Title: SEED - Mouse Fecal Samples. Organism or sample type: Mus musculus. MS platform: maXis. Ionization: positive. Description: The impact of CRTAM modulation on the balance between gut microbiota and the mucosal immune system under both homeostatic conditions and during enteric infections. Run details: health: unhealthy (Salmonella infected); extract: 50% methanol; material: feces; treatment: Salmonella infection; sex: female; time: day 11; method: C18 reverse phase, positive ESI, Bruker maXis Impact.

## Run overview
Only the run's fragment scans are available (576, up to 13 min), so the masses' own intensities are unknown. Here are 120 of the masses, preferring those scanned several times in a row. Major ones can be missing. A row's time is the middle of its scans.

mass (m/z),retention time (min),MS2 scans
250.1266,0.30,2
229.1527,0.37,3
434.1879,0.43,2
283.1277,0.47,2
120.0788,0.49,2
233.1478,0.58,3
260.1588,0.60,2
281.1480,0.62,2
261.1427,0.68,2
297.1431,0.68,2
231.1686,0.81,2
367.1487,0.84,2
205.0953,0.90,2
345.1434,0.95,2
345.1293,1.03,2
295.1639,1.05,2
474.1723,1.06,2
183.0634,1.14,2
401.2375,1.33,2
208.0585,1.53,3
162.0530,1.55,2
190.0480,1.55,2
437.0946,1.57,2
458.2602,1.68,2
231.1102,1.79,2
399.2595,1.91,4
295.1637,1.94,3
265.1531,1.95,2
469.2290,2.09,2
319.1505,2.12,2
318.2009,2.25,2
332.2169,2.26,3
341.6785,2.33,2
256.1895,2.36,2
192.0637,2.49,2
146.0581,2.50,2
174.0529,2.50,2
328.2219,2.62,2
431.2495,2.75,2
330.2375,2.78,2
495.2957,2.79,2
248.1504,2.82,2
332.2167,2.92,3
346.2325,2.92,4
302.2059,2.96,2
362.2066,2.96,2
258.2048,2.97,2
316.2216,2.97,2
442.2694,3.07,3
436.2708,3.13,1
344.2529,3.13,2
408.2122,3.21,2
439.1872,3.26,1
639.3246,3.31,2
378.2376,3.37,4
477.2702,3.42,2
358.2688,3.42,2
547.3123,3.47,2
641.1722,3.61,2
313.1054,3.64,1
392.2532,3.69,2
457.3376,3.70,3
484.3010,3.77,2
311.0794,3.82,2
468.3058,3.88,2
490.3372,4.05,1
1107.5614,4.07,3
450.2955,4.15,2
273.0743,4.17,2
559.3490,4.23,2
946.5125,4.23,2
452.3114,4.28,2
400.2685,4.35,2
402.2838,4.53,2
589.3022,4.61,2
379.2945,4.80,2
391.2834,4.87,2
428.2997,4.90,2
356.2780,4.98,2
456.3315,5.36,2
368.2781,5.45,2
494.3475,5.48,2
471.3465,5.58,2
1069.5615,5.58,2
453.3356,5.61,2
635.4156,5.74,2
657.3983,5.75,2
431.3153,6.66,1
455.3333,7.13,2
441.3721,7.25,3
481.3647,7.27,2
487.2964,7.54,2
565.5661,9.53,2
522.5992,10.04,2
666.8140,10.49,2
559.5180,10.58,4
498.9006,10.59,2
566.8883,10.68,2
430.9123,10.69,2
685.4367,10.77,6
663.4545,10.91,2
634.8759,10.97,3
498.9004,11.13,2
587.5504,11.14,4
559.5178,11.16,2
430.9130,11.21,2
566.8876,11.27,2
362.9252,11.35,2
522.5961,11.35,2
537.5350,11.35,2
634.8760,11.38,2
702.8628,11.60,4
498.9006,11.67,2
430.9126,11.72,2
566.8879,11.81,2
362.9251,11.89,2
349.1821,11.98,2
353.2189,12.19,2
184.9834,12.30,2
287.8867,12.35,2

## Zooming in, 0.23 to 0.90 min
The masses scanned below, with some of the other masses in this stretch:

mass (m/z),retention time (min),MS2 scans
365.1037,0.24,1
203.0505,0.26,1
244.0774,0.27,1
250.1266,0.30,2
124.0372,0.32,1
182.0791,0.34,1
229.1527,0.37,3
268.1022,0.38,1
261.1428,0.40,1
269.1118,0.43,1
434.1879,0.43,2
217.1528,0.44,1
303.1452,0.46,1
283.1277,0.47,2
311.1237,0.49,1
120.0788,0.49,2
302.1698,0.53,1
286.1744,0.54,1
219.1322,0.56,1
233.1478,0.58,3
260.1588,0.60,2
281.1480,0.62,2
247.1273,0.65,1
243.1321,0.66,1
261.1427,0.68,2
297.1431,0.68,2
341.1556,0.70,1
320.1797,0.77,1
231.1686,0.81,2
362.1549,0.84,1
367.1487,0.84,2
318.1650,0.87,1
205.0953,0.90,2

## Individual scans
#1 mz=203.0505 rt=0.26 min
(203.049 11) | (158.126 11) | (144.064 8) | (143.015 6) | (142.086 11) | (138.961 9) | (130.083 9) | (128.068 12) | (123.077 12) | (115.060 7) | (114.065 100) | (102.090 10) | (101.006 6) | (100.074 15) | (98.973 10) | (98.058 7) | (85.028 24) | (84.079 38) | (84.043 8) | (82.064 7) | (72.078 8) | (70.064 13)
Unassigned.

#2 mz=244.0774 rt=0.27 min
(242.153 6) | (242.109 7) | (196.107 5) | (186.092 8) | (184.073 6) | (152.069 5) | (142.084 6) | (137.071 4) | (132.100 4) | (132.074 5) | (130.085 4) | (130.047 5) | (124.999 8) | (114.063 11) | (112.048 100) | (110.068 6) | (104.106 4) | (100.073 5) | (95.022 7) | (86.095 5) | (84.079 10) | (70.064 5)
Likely formula C8H15NO6 ([M+Na]+, ion C8H15NNaO6+). Another ion of the same compound would help confirm this.
Assigned peaks:
- 70.064 C4H8N+
- 84.079 C5H10N+
- 86.095 C5H12N+
- 100.073 C5H10NO+
- 104.106 C5H14NO+
- 130.085 C6H12NO2+
- 132.100 C6H14NO2+
- 142.084 C7H12NO2+
- 152.069 C8H10NO2+

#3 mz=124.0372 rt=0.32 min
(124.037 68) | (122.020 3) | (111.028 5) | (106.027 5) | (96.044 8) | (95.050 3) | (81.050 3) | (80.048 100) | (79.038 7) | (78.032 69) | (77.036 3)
[M+H]+ of C6H5NO2, probably nicotinic acid, O=C(O)c1cccnc1. Likely class: Pyridines and derivatives.
Assigned peaks:
- 78.032 C5H4N+
- 80.048 C5H6N+
- 96.044 C5H6NO+
- 106.027 C6H4NO+
- 124.037 C6H6NO2+ (precursor)
Chance of each structure for C6H5NO2 [M+H]+:
- nicotinic acid, O=C(O)c1cccnc1 0.89
- not listed 0.11

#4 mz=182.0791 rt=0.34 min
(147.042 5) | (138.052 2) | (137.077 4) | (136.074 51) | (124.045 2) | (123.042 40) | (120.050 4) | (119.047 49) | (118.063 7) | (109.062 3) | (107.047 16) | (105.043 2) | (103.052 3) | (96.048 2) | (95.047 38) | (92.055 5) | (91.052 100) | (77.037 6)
[M+H]+ of C9H11NO3, probably Tyrosine, NC(Cc1ccc(O)cc1)C(=O)O.
Assigned peaks:
- 77.037 C6H5+ phenyl
- 91.052 C7H7+ benzyl/tropylium
- 95.047 C6H7O+
- 107.047 C7H7O+ hydroxybenzyl
- 118.063 C8H8N+
- 119.047 C8H7O+
- 123.042 C7H7O2+
- 136.074 C8H10NO+ tyrosine immonium
- 147.042 C9H7O2+
Chance of each structure for C9H11NO3 [M+H]+:
- Tyrosine, NC(Cc1ccc(O)cc1)C(=O)O 0.90
- not listed 0.10

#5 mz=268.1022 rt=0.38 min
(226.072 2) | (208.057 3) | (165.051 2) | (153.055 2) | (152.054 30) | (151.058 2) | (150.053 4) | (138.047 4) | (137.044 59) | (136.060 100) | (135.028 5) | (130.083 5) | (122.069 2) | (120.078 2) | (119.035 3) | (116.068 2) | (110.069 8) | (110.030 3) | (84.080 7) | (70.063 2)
[M+H]+ of C10H13N5O4, probably Adenosine, Nc1ncnc2c1ncn2C1OC(CO)C(O)C1O.
Assigned peaks:
- 84.080 C5H10N+
- 110.069 C5H8N3+
- 135.028 C5H3N4O+
- 136.060 C5H6N5+ protonated adenine
- 137.044 C5H5N4O+
- 150.053 C8H8NO2+
- 152.054 C5H6N5O+
Chance of each structure for C10H13N5O4 [M+H]+:
- Adenosine, Nc1ncnc2c1ncn2C1OC(CO)C(O)C1O 0.76
- not listed 0.24

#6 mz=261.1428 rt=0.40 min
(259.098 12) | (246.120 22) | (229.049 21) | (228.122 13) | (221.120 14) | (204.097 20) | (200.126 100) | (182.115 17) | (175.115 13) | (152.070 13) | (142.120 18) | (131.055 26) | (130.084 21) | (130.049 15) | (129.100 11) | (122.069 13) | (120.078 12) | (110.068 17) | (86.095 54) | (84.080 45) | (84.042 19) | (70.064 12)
Likely formula C11H20N2O5 ([M+H]+, ion C11H21N2O5+). A better scan would help confirm this.
Assigned peaks:
- 70.064 C4H8N+
- 84.080 C5H10N+
- 86.095 C5H12N+
- 129.100 C6H13N2O+
- 130.049 C5H8NO3+
- 130.084 C6H12NO2+
- 142.120 C8H16NO+
- 152.070 C8H10NO2+
- 182.115 C10H16NO2+
- 200.126 C10H18NO3+

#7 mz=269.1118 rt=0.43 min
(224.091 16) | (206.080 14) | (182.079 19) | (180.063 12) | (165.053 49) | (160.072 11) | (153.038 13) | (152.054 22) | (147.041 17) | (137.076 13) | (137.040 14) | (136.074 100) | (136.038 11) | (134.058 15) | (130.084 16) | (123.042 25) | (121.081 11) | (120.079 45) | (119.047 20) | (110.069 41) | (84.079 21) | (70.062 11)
Tentatively Ser-Tyr, NC(CO)C(=O)NC(Cc1ccc(O)cc1)C(=O)O or a related isomer (C12H16N2O5, [M+H]+).
Assigned peaks:
- 84.079 C5H10N+
- 119.047 C8H7O+
- 120.079 C8H10N+
- 123.042 C7H7O2+
- 130.084 C6H12NO2+
- 134.058 C8H8NO+
- 136.038 C7H6NO2+
- 136.074 C8H10NO+
- 147.041 C9H7O2+
- 152.054 C4H10NO5+
- 165.053 C9H9O3+
- 180.063 C9H10NO3+
- 182.079 C9H12NO3+
- 206.080 C11H12NO3+
- 224.091 C11H14NO4+

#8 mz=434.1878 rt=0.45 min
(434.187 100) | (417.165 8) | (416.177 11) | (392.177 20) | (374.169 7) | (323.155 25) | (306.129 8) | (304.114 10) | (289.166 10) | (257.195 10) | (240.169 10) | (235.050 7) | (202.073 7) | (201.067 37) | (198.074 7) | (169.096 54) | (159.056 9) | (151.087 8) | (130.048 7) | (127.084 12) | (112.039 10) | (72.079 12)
Likely formula C17H31N5O4S2 ([M+H]+, ion C17H32N5O4S2+). A better scan would help confirm this.
Assigned peaks:
- 72.079 C4H10N+
- 112.039 C5H6NO2+
- 130.048 C5H8NO3+
- 159.056 C6H11N2OS+
- 169.096 C8H13N2O2+
- 235.050 C11H11N2O2S+
- 240.169 C12H22N3O2+
- 257.195 C12H25N4O2+
- 289.166 C12H25N4O2S+
- 304.114 C12H22N3O2S2+
- 306.129 C12H24N3O2S2+
- 323.155 C12H27N4O2S2+
- 392.177 C15H30N5O3S2+
- 416.177 C17H30N5O3S2+
- 434.187 C17H32N5O4S2+ (precursor)

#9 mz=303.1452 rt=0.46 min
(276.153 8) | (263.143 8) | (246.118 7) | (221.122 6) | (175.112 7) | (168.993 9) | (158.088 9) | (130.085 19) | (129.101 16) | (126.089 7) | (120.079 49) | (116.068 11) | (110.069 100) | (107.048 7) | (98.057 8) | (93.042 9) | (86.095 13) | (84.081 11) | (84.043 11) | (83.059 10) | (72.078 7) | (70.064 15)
Fragments with one fitting formula: 116.068 C5H10NO2+, 86.095 C5H12N+, 84.081 C5H10N+, 70.064 C4H8N+. Often a marker: 70.064 (proline immonium); isomers are possible.

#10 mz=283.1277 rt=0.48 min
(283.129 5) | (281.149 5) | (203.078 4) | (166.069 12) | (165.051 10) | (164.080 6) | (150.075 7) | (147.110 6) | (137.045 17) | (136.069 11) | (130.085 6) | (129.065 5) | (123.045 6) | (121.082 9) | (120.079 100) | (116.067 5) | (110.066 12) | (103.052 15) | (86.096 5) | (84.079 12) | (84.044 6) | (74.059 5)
Likely formula C13H18N2O5 ([M+H]+, ion C13H19N2O5+). Likely class: Carboxylic acids and derivatives. A better scan would help confirm this.
Assigned peaks:
- 74.059 C3H8NO+
- 84.044 C4H6NO+
- 84.079 C5H10N+
- 86.096 C5H12N+
- 103.052 C8H7+
- 120.079 C8H10N+
- 129.065 C5H9N2O2+
- 130.085 C6H12NO2+
- 147.110 C6H15N2O2+
- 150.075 C5H12NO4+
- 165.051 C9H9O3+
- 166.069 C5H12NO5+
- 203.078 C11H11N2O2+
- 283.129 C13H19N2O5+ (precursor)
Chance of each structure for C13H18N2O5 [M+H]+:
- Thr-Tyr, CC(O)C(N)C(=O)NC(Cc1ccc(O)cc1)C(=O)O 0.38
- CC(OC(=O)C(N)Cc1ccc(O)cc1)C(N)C(=O)O 0.03
- not listed 0.59

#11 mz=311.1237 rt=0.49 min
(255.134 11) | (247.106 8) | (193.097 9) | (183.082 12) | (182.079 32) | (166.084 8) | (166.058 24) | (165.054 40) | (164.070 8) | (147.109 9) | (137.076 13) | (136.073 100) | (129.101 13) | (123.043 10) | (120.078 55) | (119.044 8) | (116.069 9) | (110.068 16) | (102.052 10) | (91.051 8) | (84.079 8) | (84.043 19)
[M+H]+ of C14H18N2O6, probably Glutamyltyrosine, NC(CCC(=O)NC(Cc1ccc(O)cc1)C(=O)O)C(=O)O.
Assigned peaks:
- 84.043 C4H6NO+
- 84.079 C5H10N+
- 102.052 C4H8NO2+
- 116.069 C5H10NO2+
- 119.044 C3H7N2O3+
- 120.078 C8H10N+ phenylalanine immonium
- 123.043 C7H7O2+
- 129.101 C6H13N2O+
- 136.073 C8H10NO+ tyrosine immonium
- 164.070 C9H10NO2+
- 165.054 C9H9O3+
- 166.084 C9H12NO2+
- 182.079 C9H12NO3+
- 247.106 C13H15N2O3+
Chance of each structure for C14H18N2O6 [M+H]+:
- Glutamyltyrosine, NC(CCC(=O)NC(Cc1ccc(O)cc1)C(=O)O)C(=O)O 0.89
- not listed 0.11

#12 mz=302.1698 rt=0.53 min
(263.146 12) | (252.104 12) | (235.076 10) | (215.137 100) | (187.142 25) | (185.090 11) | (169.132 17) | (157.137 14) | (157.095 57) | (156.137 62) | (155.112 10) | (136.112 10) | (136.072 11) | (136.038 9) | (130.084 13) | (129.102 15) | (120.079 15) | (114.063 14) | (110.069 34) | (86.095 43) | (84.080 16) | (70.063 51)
Likely formula C13H23N3O5 ([M+H]+, ion C13H24N3O5+).
Assigned peaks:
- 70.063 C4H8N+
- 84.080 C5H10N+
- 86.095 C5H12N+
- 110.069 C5H8N3+
- 120.079 C8H10N+
- 129.102 C6H13N2O+
- 130.084 C6H12NO2+
- 136.038 C7H6NO2+
- 136.112 C9H14N+
- 156.137 C9H18NO+
- 157.095 C7H13N2O2+
- 169.132 C9H17N2O+
- 185.090 C8H13N2O3+
- 187.142 C9H19N2O2+
- 215.137 C10H19N2O3+

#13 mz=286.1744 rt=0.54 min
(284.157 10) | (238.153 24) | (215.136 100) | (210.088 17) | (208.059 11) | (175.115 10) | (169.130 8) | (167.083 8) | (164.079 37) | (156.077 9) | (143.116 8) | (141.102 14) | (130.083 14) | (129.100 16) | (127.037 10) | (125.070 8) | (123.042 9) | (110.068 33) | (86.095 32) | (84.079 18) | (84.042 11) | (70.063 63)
Tentative composition C13H24N3O4+.
Assigned peaks:
- 70.063 C4H8N+
- 84.079 C5H10N+
- 86.095 C5H12N+
- 123.042 C7H7O2+
- 125.070 C6H9N2O+
- 127.037 C6H7O3+
- 129.100 C6H13N2O+
- 141.102 C7H13N2O+
- 143.116 C7H15N2O+
- 169.130 C9H17N2O+
- 215.136 C10H19N2O3+
- 238.153 C12H20N3O2+

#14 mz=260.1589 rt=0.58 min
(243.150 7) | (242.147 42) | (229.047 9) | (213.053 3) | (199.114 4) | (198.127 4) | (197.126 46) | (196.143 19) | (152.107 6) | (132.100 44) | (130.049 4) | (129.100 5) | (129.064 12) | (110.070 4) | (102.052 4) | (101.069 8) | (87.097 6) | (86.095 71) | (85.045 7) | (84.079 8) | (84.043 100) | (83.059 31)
Tentatively Gln-Leu, CC(C)CC(NC(=O)C(N)CCC(N)=O)C(=O)O or a related isomer (C11H21N3O4, [M+H]+). Likely class: Carboxylic acids and derivatives.
Assigned peaks:
- 83.059 C4H7N2+
- 84.043 C4H6NO+
- 84.079 C5H10N+
- 86.095 C5H12N+
- 101.069 C4H9N2O+
- 110.070 C5H8N3+
- 129.064 C5H9N2O2+
- 129.100 C6H13N2O+
- 132.100 C6H14NO2+
- 152.107 C9H14NO+
- 196.143 C10H18N3O+
- 197.126 C10H17N2O2+
- 242.147 C11H20N3O3+

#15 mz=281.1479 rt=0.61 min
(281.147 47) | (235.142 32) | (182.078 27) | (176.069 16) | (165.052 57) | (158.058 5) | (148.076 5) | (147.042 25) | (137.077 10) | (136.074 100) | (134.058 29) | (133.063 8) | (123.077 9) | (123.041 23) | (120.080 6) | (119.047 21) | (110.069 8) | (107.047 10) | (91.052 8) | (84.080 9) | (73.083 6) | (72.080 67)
Likely formula C14H20N2O4 ([M+H]+, ion C14H21N2O4+).
Assigned peaks:
- 72.080 C4H10N+
- 84.080 C5H10N+
- 91.052 C7H7+
- 107.047 C7H7O+
- 119.047 C8H7O+
- 120.080 C8H10N+
- 123.041 C7H7O2+
- 133.063 C9H9O+
- 134.058 C8H8NO+
- 136.074 C8H10NO+
- 147.042 C9H7O2+
- 165.052 C9H9O3+
- 176.069 C10H10NO2+
- 182.078 C9H12NO3+
- 235.142 C13H19N2O2+
- 281.147 C14H21N2O4+ (precursor)

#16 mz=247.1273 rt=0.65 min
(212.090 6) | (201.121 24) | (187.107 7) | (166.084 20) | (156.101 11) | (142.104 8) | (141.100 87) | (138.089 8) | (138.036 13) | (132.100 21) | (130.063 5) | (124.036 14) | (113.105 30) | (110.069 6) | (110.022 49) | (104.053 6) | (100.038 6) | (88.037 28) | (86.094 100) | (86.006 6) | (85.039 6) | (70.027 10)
Tentatively aspartylleucine, CC(C)CC(NC(=O)C(N)CC(=O)O)C(=O)O or a related isomer (C10H18N2O5, [M+H]+). Likely class: Carboxylic acids and derivatives.
Assigned peaks:
- 70.027 C3H4NO+
- 85.039 C3H5N2O+
- 86.094 C5H12N+
- 88.037 C3H6NO2+
- 100.038 C4H6NO2+
- 110.022 C5H4NO2+
- 113.105 C6H13N2+
- 124.036 C6H6NO2+
- 130.063 C9H8N+
- 132.100 C6H14NO2+
- 138.089 C8H12NO+
- 141.100 C7H13N2O+
- 156.101 C8H14NO2+
- 166.084 C9H12NO2+
- 187.107 C8H15N2O3+
- 201.121 C9H17N2O3+
- 212.090 C10H14NO4+

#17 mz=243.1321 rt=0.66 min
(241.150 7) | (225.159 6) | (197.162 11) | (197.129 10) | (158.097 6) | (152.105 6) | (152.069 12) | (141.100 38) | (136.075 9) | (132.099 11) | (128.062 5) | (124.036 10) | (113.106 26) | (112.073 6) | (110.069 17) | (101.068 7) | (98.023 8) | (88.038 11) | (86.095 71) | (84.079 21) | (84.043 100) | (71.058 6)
Likely formula C11H18N2O4 ([M+H]+, ion C11H19N2O4+).
Assigned peaks:
- 84.043 C4H6NO+
- 84.079 C5H10N+
- 86.095 C5H12N+
- 88.038 C3H6NO2+
- 98.023 C4H4NO2+
- 112.073 C6H10NO+
- 113.106 C6H13N2+
- 136.075 C8H10NO+
- 141.100 C7H13N2O+
- 152.069 C8H10NO2+
- 152.105 C9H14NO+
Chance of each structure for C11H18N2O4 [M+H]+:
- Pyroglutamylleucine, CC(C)CC(NC(=O)C1CCC(=O)N1)C(=O)O 0.14
- not listed 0.86

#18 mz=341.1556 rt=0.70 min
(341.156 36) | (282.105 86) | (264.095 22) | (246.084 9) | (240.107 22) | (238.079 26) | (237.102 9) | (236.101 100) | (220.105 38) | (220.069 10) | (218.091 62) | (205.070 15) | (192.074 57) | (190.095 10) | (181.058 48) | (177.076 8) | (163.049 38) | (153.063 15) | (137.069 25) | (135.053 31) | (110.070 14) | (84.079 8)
Tentative composition C15H26NaO7+. This spectrum alone may not be enough to confirm it.

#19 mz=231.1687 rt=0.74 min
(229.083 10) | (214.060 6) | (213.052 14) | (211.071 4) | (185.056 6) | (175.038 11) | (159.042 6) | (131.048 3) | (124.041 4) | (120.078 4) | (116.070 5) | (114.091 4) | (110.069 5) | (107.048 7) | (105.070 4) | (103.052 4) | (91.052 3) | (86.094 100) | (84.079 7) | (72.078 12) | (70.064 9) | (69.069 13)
Tentatively H-Ile-Val-OH, CCC(C)C(N)C(=O)NC(C(=O)O)C(C)C or a related isomer (C11H22N2O3, [M+H]+). Likely class: Carboxylic acids and derivatives.
Assigned peaks:
- 69.069 C5H9+
- 70.064 C4H8N+
- 84.079 C5H10N+
- 86.094 C5H12N+
- 107.048 C7H7O+
- 114.091 C6H12NO+
- 116.070 C5H10NO2+
Chance of each structure for C11H22N2O3 [M+H]+:
- H-Ile-Val-OH, CCC(C)C(N)C(=O)NC(C(=O)O)C(C)C 0.10
- Leucylvaline, CC(C)CC(N)C(=O)NC(C(=O)O)C(C)C 0.09
- not listed 0.81

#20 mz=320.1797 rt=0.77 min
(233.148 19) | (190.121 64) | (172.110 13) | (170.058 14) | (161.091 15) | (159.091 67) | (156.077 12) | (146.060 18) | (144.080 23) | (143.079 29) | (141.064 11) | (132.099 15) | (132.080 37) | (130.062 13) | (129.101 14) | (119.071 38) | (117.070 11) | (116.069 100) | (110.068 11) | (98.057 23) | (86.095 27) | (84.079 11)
Likely formula C13H25N3O6 ([M+H]+, ion C13H26N3O6+). A better scan would help confirm this.
Assigned peaks:
- 84.079 C5H10N+
- 86.095 C5H12N+
- 116.069 C5H10NO2+
- 129.101 C6H13N2O+
- 132.080 C9H10N+
- 141.064 C6H9N2O2+
- 143.079 C6H11N2O2+
- 144.080 C10H10N+
- 146.060 C9H8NO+
- 159.091 C10H11N2+
- 161.091 C6H13N2O3+
- 170.058 C11H8NO+
- 172.110 C12H14N+
- 190.121 C12H16NO+
- 233.148 C10H21N2O4+
Chance of each structure for C13H25N3O6 [M+H]+:
- Ser-Thr-Ile, CCC(C)C(NC(=O)C(NC(=O)C(N)CO)C(C)O)C(=O)O 0.11
- Ser-Thr-Leu, CC(C)CC(NC(=O)C(NC(=O)C(N)CO)C(C)O)C(=O)O 0.09
- not listed 0.80

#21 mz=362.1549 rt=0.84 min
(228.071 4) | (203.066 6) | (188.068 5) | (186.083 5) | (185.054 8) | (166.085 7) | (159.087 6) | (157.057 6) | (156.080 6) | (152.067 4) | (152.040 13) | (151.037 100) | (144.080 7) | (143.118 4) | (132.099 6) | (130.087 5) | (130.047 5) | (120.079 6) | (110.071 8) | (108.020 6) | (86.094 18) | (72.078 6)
Likely formula C14H23N3O8 ([M+H]+, ion C14H24N3O8+). A better scan would help confirm this.
Assigned peaks:
- 86.094 C5H12N+
- 110.071 C5H8N3+
- 120.079 C8H10N+
- 130.047 C5H8NO3+
- 132.099 C6H14NO2+
- 144.080 C10H10N+
- 151.037 C8H7O3+
- 152.067 C8H10NO2+
- 156.080 C11H10N+
- 166.085 C9H12NO2+
- 185.054 C7H9N2O4+
- 188.068 C11H10NO2+
- 203.066 C12H11O3+
Chance of each structure for C14H23N3O8 [M+H]+:
- Asp-Asp-Ile, CCC(C)C(NC(=O)C(CC(=O)O)NC(=O)C(N)CC(=O)O)C(=O)O 0.14
- Asp-Asp-Leu, CC(C)CC(NC(=O)C(CC(=O)O)NC(=O)C(N)CC(=O)O)C(=O)O 0.10
- not listed 0.76

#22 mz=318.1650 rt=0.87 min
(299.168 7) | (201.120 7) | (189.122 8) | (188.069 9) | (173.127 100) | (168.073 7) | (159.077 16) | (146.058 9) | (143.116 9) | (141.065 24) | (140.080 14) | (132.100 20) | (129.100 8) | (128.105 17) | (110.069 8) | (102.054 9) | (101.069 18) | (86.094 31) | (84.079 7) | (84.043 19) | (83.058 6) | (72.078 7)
Likely formula C13H23N3O6 ([M+H]+, ion C13H24N3O6+). A better scan would help confirm this.
Assigned peaks:
- 83.058 C4H7N2+
- 84.043 C4H6NO+
- 84.079 C5H10N+
- 86.094 C5H12N+
- 101.069 C4H9N2O+
- 102.054 C4H8NO2+
- 110.069 C5H8N3+
- 128.105 C7H14NO+
- 129.100 C6H13N2O+
- 132.100 C6H14NO2+
- 140.080 C6H10N3O+
- 141.065 C6H9N2O2+
- 143.116 C7H15N2O+
- 146.058 C9H8NO+
- 173.127 C8H17N2O2+
- 188.069 C11H10NO2+
- 189.122 C8H17N2O3+
- 201.120 C9H17N2O3+

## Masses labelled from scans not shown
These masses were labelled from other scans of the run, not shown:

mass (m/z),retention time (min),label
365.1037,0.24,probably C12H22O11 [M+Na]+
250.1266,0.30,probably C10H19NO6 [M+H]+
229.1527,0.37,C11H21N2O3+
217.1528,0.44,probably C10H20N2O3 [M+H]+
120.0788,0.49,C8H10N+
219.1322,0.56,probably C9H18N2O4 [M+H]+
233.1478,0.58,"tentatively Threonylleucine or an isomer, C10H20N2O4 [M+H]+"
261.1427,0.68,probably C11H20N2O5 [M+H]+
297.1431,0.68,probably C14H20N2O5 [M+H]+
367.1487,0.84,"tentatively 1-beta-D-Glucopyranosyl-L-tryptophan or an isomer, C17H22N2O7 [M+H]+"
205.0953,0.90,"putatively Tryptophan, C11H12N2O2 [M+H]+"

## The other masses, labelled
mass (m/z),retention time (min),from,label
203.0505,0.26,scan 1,unlabelled
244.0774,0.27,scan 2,probably C8H15NO6 [M+Na]+
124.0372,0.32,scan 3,"likely nicotinic acid, C6H5NO2 [M+H]+"
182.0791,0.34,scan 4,"likely Tyrosine, C9H11NO3 [M+H]+"
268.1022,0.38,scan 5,"likely Adenosine, C10H13N5O4 [M+H]+"
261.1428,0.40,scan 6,probably C11H20N2O5 [M+H]+
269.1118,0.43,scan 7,"tentatively Ser-Tyr or an isomer, C12H16N2O5 [M+H]+"
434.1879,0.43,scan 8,probably C17H31N5O4S2 [M+H]+
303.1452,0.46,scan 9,unlabelled
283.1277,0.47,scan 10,probably C13H18N2O5 [M+H]+
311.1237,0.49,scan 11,"likely Glutamyltyrosine, C14H18N2O6 [M+H]+"
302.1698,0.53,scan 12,probably C13H23N3O5 [M+H]+
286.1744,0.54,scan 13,tentatively C13H24N3O4+
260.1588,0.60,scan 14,"tentatively Gln-Leu or an isomer, C11H21N3O4 [M+H]+"
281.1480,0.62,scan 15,probably C14H20N2O4 [M+H]+
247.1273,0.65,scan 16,"tentatively aspartylleucine or an isomer, C10H18N2O5 [M+H]+"
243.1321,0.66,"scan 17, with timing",probably [M+H-H2O]+ of the molecule that gives 261.1427 (C11H20N2O5)
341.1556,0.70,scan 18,tentatively C15H26NaO7+
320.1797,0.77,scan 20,probably C13H25N3O6 [M+H]+
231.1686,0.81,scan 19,"tentatively H-Ile-Val-OH or an isomer, C11H22N2O3 [M+H]+"
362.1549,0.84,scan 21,probably C14H23N3O8 [M+H]+
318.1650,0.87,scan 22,probably C13H23N3O6 [M+H]+

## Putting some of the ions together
- At 0.68 min, 2 masses probably come from one molecule, C11H20N2O5: 261.1427 [M+H]+ and 243.1321 [M+H-H2O]+.